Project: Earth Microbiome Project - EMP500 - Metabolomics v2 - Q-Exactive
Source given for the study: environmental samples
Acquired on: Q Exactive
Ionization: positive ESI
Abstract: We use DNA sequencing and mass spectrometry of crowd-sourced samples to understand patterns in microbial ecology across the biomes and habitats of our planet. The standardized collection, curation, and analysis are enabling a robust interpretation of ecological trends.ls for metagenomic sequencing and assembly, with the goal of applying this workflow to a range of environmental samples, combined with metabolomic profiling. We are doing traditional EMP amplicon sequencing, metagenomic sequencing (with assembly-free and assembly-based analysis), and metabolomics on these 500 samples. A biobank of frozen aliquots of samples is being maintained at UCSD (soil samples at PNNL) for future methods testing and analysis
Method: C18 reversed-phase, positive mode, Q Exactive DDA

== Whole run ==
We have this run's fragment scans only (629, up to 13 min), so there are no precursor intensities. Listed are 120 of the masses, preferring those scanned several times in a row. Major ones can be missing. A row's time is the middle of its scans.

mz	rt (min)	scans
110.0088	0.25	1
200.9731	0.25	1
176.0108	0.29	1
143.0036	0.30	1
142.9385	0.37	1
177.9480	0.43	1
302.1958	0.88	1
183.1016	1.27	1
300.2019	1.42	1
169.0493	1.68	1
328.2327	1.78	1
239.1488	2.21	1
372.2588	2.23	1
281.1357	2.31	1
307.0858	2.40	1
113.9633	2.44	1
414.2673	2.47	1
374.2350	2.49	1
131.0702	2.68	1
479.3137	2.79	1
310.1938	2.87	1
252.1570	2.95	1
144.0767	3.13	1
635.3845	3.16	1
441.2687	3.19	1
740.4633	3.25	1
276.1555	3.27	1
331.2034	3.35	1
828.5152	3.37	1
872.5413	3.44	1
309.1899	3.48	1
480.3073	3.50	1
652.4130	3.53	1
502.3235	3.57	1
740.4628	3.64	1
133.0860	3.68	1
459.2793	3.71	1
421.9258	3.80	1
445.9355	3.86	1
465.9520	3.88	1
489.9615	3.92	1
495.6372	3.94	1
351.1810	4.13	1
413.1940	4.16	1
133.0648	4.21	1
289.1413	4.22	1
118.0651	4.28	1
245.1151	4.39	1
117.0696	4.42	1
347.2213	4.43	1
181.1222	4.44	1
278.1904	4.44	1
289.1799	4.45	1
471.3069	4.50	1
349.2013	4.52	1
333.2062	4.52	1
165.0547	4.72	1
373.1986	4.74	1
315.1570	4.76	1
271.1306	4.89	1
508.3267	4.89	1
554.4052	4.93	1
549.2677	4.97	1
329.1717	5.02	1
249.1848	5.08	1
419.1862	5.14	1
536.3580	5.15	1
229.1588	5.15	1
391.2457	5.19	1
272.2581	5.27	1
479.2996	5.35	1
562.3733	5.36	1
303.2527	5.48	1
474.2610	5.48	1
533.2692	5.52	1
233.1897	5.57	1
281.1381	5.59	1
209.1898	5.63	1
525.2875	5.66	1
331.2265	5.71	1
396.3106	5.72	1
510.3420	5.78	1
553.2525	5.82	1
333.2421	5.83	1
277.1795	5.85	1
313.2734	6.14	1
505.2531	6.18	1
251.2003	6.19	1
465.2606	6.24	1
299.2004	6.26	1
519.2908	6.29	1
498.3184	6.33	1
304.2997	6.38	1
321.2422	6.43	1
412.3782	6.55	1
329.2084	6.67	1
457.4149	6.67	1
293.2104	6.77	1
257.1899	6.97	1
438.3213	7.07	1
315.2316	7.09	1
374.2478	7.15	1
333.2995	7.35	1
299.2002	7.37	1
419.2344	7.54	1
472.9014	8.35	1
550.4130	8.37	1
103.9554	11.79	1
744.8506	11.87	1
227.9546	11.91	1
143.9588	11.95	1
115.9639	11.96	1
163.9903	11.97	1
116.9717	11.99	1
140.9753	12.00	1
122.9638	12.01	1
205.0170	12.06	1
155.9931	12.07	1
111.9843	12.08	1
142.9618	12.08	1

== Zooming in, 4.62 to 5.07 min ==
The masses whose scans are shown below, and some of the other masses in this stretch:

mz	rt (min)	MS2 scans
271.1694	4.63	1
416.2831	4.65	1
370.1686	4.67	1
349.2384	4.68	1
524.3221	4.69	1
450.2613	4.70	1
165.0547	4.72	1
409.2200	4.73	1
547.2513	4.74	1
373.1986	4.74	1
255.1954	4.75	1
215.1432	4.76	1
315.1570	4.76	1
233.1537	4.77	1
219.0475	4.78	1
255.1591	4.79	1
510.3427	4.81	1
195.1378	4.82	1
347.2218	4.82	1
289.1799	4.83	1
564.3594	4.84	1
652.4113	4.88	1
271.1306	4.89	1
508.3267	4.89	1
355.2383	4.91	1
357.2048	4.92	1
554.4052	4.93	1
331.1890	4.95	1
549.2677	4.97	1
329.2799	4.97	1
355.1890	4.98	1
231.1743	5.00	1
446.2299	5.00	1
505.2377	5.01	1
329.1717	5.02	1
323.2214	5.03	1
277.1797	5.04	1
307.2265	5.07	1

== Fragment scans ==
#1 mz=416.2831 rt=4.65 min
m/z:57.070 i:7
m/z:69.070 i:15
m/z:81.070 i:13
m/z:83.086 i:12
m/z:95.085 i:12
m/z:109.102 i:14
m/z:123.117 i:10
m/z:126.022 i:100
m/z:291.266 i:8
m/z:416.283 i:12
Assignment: Ion C22H42NO4S+, likely [M+H]+ of C22H41NO4S; structure open. Likely class: Fatty Acyls.
Assigned peaks:
- 57.070 C4H9+
- 69.070 C5H9+
- 81.070 C6H9+
- 83.086 C6H11+
- 95.085 C7H11+
- 109.102 C8H13+
- 123.117 C9H15+
- 126.022 C2H8NO3S+
- 416.283 C22H42NO4S+ precursor

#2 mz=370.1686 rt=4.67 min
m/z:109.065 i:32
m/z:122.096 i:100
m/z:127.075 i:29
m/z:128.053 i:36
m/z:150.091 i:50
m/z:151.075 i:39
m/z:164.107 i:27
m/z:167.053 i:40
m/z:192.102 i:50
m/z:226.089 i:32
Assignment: Ion C18H28NO5S+, likely [M+H]+ of C18H27NO5S; structure open.
Assigned peaks:
- 109.065 C7H9O+
- 122.096 C8H12N+
- 127.075 C7H11O2+
- 128.053 C6H10NS+
- 150.091 C9H12NO+
- 151.075 C9H11O2+
- 164.107 C10H14NO+
- 167.053 C9H11OS+
- 192.102 C11H14NO2+
- 226.089 C11H16NO2S+

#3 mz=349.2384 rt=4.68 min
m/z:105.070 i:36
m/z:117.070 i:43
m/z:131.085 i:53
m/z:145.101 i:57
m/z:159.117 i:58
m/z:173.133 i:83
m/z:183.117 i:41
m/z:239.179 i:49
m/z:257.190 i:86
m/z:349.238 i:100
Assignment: The ion is C21H33O4+.
Assigned peaks:
- 105.070 C8H9+
- 117.070 C9H9+
- 131.085 C10H11+
- 145.101 C11H13+
- 159.117 C12H15+
- 173.133 C13H17+
- 183.117 C14H15+
- 239.179 C18H23+
- 257.190 C18H25O+
- 349.238 C21H33O4+ precursor

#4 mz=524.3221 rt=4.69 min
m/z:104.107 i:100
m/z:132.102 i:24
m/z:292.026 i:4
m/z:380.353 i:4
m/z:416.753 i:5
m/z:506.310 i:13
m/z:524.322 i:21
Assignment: Tentative composition C28H46NO8+.
Assigned peaks:
- 104.107 C5H14NO+
- 132.102 C6H14NO2+
- 506.310 C28H44NO7+
- 524.322 C28H46NO8+ precursor

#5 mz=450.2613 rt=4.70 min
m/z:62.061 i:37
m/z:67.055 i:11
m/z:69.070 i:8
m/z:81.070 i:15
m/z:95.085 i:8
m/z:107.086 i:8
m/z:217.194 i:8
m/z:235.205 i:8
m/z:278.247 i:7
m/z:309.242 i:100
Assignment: Fragments are those of a lysophosphatidylethanolamine. Mass fits LPE 16:2, C21H40NO7P, as [M+H]+. Double-bond position and branching are not determined.
Assigned peaks:
- 62.061 C2H8NO+
- 67.055 C5H7+
- 69.070 C5H9+
- 81.070 C6H9+
- 95.085 C7H11+
- 107.086 C8H11+
- 217.194 C16H25+
- 235.205 C16H27O+
- 278.247 C18H32NO+
- 309.242 C19H33O3+

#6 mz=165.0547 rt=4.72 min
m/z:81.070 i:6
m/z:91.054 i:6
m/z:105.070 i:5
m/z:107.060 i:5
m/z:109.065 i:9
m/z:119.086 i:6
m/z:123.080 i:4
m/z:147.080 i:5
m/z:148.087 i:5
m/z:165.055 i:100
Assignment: The ion is C9H9O3+. A better scan would help confirm this.
Assigned peaks:
- 81.070 C6H9+
- 91.054 C7H7+
- 109.065 C7H9O+
- 165.055 C9H9O3+ precursor

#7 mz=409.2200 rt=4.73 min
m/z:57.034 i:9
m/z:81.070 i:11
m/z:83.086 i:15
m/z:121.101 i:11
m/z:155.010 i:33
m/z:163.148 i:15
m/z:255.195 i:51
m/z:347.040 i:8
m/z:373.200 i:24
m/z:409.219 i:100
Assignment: Precursor loses 2 H2O to 373.200. Small ions: 163.148 C12H19+, 121.101 C9H13+, 83.086 C6H11+, 81.070 C6H9+, 57.034 C3H5O+.

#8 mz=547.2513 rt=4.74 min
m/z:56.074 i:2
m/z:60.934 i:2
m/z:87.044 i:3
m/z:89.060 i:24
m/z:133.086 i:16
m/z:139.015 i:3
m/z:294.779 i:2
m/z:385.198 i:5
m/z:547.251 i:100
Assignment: Tentative composition C27H40NaO10+.
Assigned peaks:
- 87.044 C4H7O2+
- 89.060 C4H9O2+
- 133.086 C6H13O3+
- 385.198 C21H30NaO5+
- 547.251 C27H40NaO10+ precursor
Chance of each structure for C27H40O10 [M+Na]+:
- 0.11 CC12CCC(=O)C=C1CCC1C2C(O)CC2(C)C1CCC2(O)C(=O)COC1OC(CO)C(O)C(O)C1O
- 0.89 not listed

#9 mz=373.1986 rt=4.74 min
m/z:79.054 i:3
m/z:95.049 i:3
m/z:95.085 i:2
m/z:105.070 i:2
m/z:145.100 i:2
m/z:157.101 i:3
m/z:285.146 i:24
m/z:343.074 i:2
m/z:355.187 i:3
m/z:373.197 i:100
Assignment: Ion C20H30NaO5+, likely [M+Na]+ of C20H30O5; structure open.
Assigned peaks:
- 79.054 C6H7+
- 95.049 C6H7O+
- 95.085 C7H11+
- 105.070 C8H9+
- 145.100 C11H13+
- 157.101 C12H13+
- 285.146 C16H22NaO3+
- 355.187 C20H28NaO4+
- 373.197 C20H30NaO5+ precursor

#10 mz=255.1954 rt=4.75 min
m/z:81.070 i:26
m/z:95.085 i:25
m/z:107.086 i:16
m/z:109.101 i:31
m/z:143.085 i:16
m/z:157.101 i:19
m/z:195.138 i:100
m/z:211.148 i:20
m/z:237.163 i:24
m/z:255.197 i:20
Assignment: The ion is C15H27O3+.
Assigned peaks:
- 81.070 C6H9+
- 95.085 C7H11+
- 107.086 C8H11+
- 109.101 C8H13+
- 157.101 C12H13+
- 195.138 C12H19O2+
- 255.197 C15H27O3+ precursor

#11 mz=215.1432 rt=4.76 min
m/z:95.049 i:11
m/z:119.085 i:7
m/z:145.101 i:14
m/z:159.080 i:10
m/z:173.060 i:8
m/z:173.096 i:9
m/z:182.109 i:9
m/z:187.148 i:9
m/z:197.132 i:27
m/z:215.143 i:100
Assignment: The ion is C15H19O+. Likely class: Prenol lipids.
Assigned peaks:
- 95.049 C6H7O+
- 119.085 C9H11+
- 145.101 C11H13+
- 159.080 C11H11O+
- 173.096 C12H13O+
- 182.109 C14H14+•
- 187.148 C14H19+
- 197.132 C15H17+
- 215.143 C15H19O+ precursor

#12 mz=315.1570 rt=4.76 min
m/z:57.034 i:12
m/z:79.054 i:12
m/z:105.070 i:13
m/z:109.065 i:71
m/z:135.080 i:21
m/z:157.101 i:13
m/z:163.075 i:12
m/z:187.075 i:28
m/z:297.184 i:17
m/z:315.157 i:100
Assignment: Tentative composition C17H24NaO4+. A better scan would help confirm this.
Assigned peaks:
- 57.034 C3H5O+
- 79.054 C6H7+
- 105.070 C8H9+
- 109.065 C7H9O+
- 135.080 C9H11O+
- 157.101 C12H13+
- 163.075 C10H11O2+
- 187.075 C12H11O2+
- 315.157 C17H24NaO4+ precursor
Chance of each structure for C17H24O4 [M+Na]+:
- 0.14 isotrichodermin, CC(=O)OC1CC2(C)C3(C)CCC(C)=CC3OC1C21CO1
- 0.04 CC(=O)OC1CC2C(C)CCC3C(C)C(=O)OC23C=C1C
- 0.82 not listed

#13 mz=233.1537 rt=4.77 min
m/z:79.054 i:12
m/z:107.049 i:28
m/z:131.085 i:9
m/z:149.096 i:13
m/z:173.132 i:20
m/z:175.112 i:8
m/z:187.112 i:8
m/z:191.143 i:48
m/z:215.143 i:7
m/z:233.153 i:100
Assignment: The ion is C15H21O2+.
Assigned peaks:
- 79.054 C6H7+
- 107.049 C7H7O+
- 131.085 C10H11+
- 149.096 C10H13O+
- 173.132 C13H17+
- 175.112 C12H15O+
- 187.112 C13H15O+
- 191.143 C13H19O+
- 215.143 C15H19O+
- 233.153 C15H21O2+ precursor

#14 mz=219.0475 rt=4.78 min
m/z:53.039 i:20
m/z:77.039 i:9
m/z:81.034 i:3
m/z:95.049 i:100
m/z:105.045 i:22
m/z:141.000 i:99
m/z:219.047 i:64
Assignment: [M+H]+ of C12H10O2S, probably Diphenylsulfone, O=S(=O)(c1ccccc1)c1ccccc1. Likely class: Benzene and substituted derivatives.
Assigned peaks:
- 53.039 C4H5+
- 77.039 C6H5+ phenyl
- 95.049 C6H7O+
- 141.000 C6H5O2S+ (piece *S(=O)(=O)c1ccccc1)
- 219.047 C12H11O2S+ precursor
Chance of each structure for C12H10O2S [M+H]+:
- 0.90 Diphenylsulfone, O=S(=O)(c1ccccc1)c1ccccc1
- 0.10 not listed

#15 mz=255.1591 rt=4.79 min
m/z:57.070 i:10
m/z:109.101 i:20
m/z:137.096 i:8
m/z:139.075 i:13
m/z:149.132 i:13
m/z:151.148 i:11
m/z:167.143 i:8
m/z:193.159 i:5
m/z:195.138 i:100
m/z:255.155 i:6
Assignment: The ion is C14H23O4+.
Assigned peaks:
- 57.070 C4H9+
- 109.101 C8H13+
- 137.096 C9H13O+
- 139.075 C8H11O2+
- 149.132 C11H17+
- 151.148 C11H19+
- 167.143 C11H19O+
- 193.159 C13H21O+
- 195.138 C12H19O2+

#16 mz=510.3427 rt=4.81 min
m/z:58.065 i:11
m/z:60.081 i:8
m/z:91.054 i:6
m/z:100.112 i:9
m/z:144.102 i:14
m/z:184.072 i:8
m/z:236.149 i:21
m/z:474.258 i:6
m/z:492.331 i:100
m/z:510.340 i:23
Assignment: Ion C28H48NO7+, likely [M+H]+ of C28H47NO7; structure open.
Assigned peaks:
- 58.065 C3H8N+
- 60.081 C3H10N+
- 91.054 C7H7+
- 100.112 C6H14N+
- 144.102 C7H14NO2+
- 236.149 C10H22NO5+
- 492.331 C28H46NO6+
- 510.340 C28H48NO7+ precursor

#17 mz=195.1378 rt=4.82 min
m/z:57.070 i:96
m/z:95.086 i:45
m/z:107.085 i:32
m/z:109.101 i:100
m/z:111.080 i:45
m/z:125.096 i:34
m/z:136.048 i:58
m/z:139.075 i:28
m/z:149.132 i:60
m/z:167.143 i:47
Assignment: The ion is C12H19O2+.
Assigned peaks:
- 57.070 C4H9+
- 95.086 C7H11+
- 107.085 C8H11+
- 109.101 C8H13+
- 111.080 C7H11O+
- 125.096 C8H13O+
- 139.075 C8H11O2+
- 149.132 C11H17+
- 167.143 C11H19O+

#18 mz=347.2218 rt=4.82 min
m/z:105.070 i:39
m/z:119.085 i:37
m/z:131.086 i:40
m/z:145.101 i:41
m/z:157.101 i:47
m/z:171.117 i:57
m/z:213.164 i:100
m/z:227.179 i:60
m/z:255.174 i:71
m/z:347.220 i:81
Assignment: The ion is C21H31O4+.
Assigned peaks:
- 105.070 C8H9+
- 119.085 C9H11+
- 131.086 C10H11+
- 145.101 C11H13+
- 157.101 C12H13+
- 171.117 C13H15+
- 213.164 C16H21+
- 227.179 C17H23+
- 255.174 C18H23O+
- 347.220 C21H31O4+ precursor

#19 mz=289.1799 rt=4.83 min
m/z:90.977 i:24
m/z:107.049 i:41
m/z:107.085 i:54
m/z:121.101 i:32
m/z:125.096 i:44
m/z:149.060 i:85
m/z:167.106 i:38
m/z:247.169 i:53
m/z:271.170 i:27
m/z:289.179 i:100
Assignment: The ion is C18H25O3+.
Assigned peaks:
- 107.049 C7H7O+
- 107.085 C8H11+
- 121.101 C9H13+
- 125.096 C8H13O+
- 149.060 C9H9O2+
- 167.106 C10H15O2+
- 247.169 C16H23O2+
- 271.170 C18H23O2+
- 289.179 C18H25O3+ precursor

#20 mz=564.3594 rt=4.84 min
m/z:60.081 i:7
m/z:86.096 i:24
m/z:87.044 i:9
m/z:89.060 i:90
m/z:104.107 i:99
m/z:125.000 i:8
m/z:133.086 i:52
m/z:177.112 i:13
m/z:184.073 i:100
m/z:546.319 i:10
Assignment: Small ions: 133.086 C6H13O3+, 104.107 C5H14NO+, 89.060 C4H9O2+, 87.044 C4H7O2+, 86.096 C5H12N+, 60.081 C3H10N+.

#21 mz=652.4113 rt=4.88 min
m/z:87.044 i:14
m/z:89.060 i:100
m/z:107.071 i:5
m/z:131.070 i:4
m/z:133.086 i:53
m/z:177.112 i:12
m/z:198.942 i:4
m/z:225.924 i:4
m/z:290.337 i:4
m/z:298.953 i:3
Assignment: [M+NH4]+ of C28H58O15, probably HO-PEG14-OH, OCCOCCOCCOCCOCCOCCOCCOCCOCCOCCOCCOCCOCCOCCO.
Assigned peaks:
- 87.044 C4H7O2+
- 89.060 C4H9O2+ (piece *CCOCCO)
- 107.071 C4H11O3+ (piece *OCCOCCO)
- 133.086 C6H13O3+ (piece *CCOCCOCCO)
- 177.112 C8H17O4+ (piece *CCOCCOCCOCCO)
Chance of each structure for C28H58O15 [M+NH4]+:
- 0.86 HO-PEG14-OH, OCCOCCOCCOCCOCCOCCOCCOCCOCCOCCOCCOCCOCCOCCO
- 0.14 not listed

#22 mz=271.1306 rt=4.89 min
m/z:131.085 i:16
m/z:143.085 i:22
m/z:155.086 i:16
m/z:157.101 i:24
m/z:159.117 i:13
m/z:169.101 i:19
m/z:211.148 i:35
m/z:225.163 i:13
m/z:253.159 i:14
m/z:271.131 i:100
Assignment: Ion C15H20NaO3+, likely [M+Na]+ of C15H20O3; structure open.
Assigned peaks:
- 131.085 C10H11+
- 143.085 C11H11+
- 155.086 C12H11+
- 157.101 C12H13+
- 159.117 C12H15+
- 169.101 C13H13+
- 271.131 C15H20NaO3+ precursor

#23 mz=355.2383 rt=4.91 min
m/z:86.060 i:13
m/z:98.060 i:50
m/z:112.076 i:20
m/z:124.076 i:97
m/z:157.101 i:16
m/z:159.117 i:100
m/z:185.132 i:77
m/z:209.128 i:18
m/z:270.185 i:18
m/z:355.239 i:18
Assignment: Tentative composition C22H31N2O2+.
Assigned peaks:
- 86.060 C4H8NO+
- 98.060 C5H8NO+
- 112.076 C6H10NO+
- 124.076 C7H10NO+
- 157.101 C12H13+
- 159.117 C12H15+
- 185.132 C14H17+
- 209.128 C11H17N2O2+
- 270.185 C18H24NO+
- 355.239 C22H31N2O2+ precursor

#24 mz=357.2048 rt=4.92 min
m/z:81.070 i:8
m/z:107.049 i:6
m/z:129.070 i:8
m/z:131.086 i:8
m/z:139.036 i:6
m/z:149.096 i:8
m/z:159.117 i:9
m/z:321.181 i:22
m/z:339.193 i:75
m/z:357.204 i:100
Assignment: Tentative composition C22H29O4+. Another ion of the same compound would help confirm this.

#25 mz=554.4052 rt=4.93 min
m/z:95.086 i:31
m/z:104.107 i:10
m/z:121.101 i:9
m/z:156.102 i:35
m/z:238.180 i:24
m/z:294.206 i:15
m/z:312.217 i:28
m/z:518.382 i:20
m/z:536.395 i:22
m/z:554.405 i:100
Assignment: Tentative composition C31H56NO7+.
Assigned peaks:
- 95.086 C7H11+
- 104.107 C5H14NO+
- 121.101 C9H13+
- 156.102 C8H14NO2+
- 238.180 C14H24NO2+
- 294.206 C17H28NO3+
- 312.217 C17H30NO4+
- 536.395 C31H54NO6+
- 554.405 C31H56NO7+ precursor

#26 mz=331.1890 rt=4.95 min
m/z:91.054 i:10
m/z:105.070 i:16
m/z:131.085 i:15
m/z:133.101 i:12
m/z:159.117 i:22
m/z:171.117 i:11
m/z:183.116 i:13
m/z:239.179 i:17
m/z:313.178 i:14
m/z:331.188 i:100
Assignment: Precursor loses H2O to 313.178. Small ions: 171.117 C13H15+, 159.117 C12H15+, 133.101 C10H13+, 131.085 C10H11+, 105.070 C8H9+, 91.054 C7H7+.

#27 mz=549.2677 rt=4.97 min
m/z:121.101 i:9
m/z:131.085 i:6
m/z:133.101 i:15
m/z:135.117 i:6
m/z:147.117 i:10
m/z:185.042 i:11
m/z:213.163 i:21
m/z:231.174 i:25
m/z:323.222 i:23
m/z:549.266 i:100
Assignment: Small ions: 147.117 C11H15+, 135.117 C10H15+, 133.101 C10H13+, 131.085 C10H11+, 121.101 C9H13+.

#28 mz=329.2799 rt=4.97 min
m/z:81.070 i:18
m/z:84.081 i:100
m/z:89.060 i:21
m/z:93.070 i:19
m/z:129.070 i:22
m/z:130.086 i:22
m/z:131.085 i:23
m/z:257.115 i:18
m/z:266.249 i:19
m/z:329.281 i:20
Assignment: [M+H]+ of C18H36N2O3; a weak lead is Lys-C12:0, CCCCCCCCCCCC(=O)NC(CCCCN)C(=O)O or something close to it.
Assigned peaks:
- 81.070 C6H9+
- 84.081 C5H10N+
- 93.070 C7H9+
- 129.070 C10H9+
- 130.086 C6H12NO2+
- 131.085 C10H11+
- 329.281 C18H37N2O3+ precursor
Chance of each structure for C18H36N2O3 [M+H]+:
- 0.07 Lauroyl Lysine, CCCCCCCCCCCC(=O)NCCCCC(N)C(=O)O
- 0.07 Lys-C12:0, CCCCCCCCCCCC(=O)NC(CCCCN)C(=O)O
- 0.86 not listed

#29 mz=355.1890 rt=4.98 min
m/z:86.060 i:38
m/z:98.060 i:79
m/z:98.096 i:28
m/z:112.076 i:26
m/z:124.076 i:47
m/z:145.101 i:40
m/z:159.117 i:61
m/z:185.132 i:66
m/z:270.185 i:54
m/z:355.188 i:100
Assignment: Tentative composition C20H28NaO4+. A better scan would help confirm this.

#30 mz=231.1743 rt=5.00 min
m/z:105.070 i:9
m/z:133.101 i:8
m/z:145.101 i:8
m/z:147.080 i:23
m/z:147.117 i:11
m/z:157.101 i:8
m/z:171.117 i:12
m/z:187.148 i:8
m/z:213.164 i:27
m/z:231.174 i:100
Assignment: The ion is C16H23O+.
Assigned peaks:
- 105.070 C8H9+
- 133.101 C10H13+
- 145.101 C11H13+
- 147.080 C10H11O+
- 147.117 C11H15+
- 157.101 C12H13+
- 171.117 C13H15+
- 187.148 C14H19+
- 213.164 C16H21+
- 231.174 C16H23O+ precursor

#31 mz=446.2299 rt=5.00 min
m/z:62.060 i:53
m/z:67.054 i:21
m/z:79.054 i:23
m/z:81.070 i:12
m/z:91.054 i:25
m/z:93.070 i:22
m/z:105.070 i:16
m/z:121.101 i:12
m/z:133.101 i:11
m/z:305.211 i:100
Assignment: Level 3: LPE 16:4 | C21H36NO7P | [M+H]+.
Assigned peaks:
- 62.060 C2H8NO+
- 67.054 C5H7+
- 79.054 C6H7+
- 81.070 C6H9+
- 91.054 C7H7+
- 93.070 C7H9+
- 105.070 C8H9+
- 121.101 C9H13+
- 133.101 C10H13+
- 305.211 C19H29O3+

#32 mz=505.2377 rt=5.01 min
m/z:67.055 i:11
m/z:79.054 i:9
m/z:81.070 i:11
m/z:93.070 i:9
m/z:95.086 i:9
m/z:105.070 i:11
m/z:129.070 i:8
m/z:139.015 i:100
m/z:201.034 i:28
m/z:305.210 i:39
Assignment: Small ions: 129.070 C10H9+, 105.070 C8H9+, 95.086 C7H11+, 93.070 C7H9+, 81.070 C6H9+, 79.054 C6H7+, 67.055 C5H7+.

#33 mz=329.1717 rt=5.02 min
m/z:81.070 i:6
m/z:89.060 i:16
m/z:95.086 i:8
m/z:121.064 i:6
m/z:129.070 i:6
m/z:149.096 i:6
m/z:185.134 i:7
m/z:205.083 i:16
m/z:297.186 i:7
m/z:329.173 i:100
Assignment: Tentative composition C18H26NaO4+.
Assigned peaks:
- 81.070 C6H9+
- 95.086 C7H11+
- 121.064 C8H9O+
- 129.070 C10H9+
- 149.096 C10H13O+
- 205.083 C10H14NaO3+
- 329.173 C18H26NaO4+ precursor

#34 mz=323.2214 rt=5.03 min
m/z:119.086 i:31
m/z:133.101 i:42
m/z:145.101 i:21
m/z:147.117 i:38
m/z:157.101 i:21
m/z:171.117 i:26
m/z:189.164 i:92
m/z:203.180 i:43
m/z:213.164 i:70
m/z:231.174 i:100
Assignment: The ion is C19H31O4+.
Assigned peaks:
- 119.086 C9H11+
- 133.101 C10H13+
- 145.101 C11H13+
- 147.117 C11H15+
- 157.101 C12H13+
- 171.117 C13H15+
- 189.164 C14H21+
- 203.180 C15H23+
- 213.164 C16H21+
- 231.174 C16H23O+

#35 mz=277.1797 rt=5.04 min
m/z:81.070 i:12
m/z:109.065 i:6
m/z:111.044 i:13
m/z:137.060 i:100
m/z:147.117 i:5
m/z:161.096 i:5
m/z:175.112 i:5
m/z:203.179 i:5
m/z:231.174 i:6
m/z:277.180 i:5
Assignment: The ion is C17H25O3+.
Assigned peaks:
- 81.070 C6H9+
- 109.065 C7H9O+
- 111.044 C6H7O2+
- 137.060 C8H9O2+
- 147.117 C11H15+
- 161.096 C11H13O+
- 175.112 C12H15O+
- 203.179 C15H23+
- 231.174 C16H23O+
- 277.180 C17H25O3+ precursor

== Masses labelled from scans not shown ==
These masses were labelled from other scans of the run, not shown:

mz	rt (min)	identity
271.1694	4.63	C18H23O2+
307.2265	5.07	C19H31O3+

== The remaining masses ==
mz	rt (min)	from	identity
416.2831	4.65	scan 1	probably C22H41NO4S [M+H]+
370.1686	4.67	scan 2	probably C18H27NO5S [M+H]+
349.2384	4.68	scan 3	C21H33O4+
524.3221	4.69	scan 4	tentatively C28H46NO8+
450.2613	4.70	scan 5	LPE 16:2, C21H40NO7P [M+H]+
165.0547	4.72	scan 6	probably C9H9O3+
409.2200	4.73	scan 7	unknown
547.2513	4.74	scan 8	tentatively C27H40NaO10+
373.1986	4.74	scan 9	probably C20H30O5 [M+Na]+
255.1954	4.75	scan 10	C15H27O3+
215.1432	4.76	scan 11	C15H19O+
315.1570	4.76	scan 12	tentatively C17H24NaO4+
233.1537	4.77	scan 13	C15H21O2+
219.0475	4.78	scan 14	likely Diphenylsulfone, C12H10O2S [M+H]+, usually a lab contaminant
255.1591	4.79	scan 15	C14H23O4+
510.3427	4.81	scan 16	probably C28H47NO7 [M+H]+
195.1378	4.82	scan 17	C12H19O2+
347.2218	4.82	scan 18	C21H31O4+
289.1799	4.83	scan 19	C18H25O3+
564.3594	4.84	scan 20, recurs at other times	unknown (perhaps background, or a peak's tail)
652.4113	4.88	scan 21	likely HO-PEG14-OH, C28H58O15 [M+NH4]+, usually a lab contaminant
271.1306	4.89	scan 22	probably C15H20O3 [M+Na]+
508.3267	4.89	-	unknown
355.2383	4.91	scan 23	tentatively C22H31N2O2+
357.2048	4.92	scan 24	tentatively C22H29O4+
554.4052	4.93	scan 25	tentatively C31H56NO7+
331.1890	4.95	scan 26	unknown
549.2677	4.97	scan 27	unknown
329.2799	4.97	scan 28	tentatively Lys-C12:0 or an isomer, C18H36N2O3 [M+H]+
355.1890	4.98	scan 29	tentatively C20H28NaO4+
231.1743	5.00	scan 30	C16H23O+
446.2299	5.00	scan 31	LPE 16:4, C21H36NO7P [M+H]+
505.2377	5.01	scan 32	unknown
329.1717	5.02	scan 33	tentatively C18H26NaO4+
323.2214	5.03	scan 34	C19H31O4+
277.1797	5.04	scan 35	C17H25O3+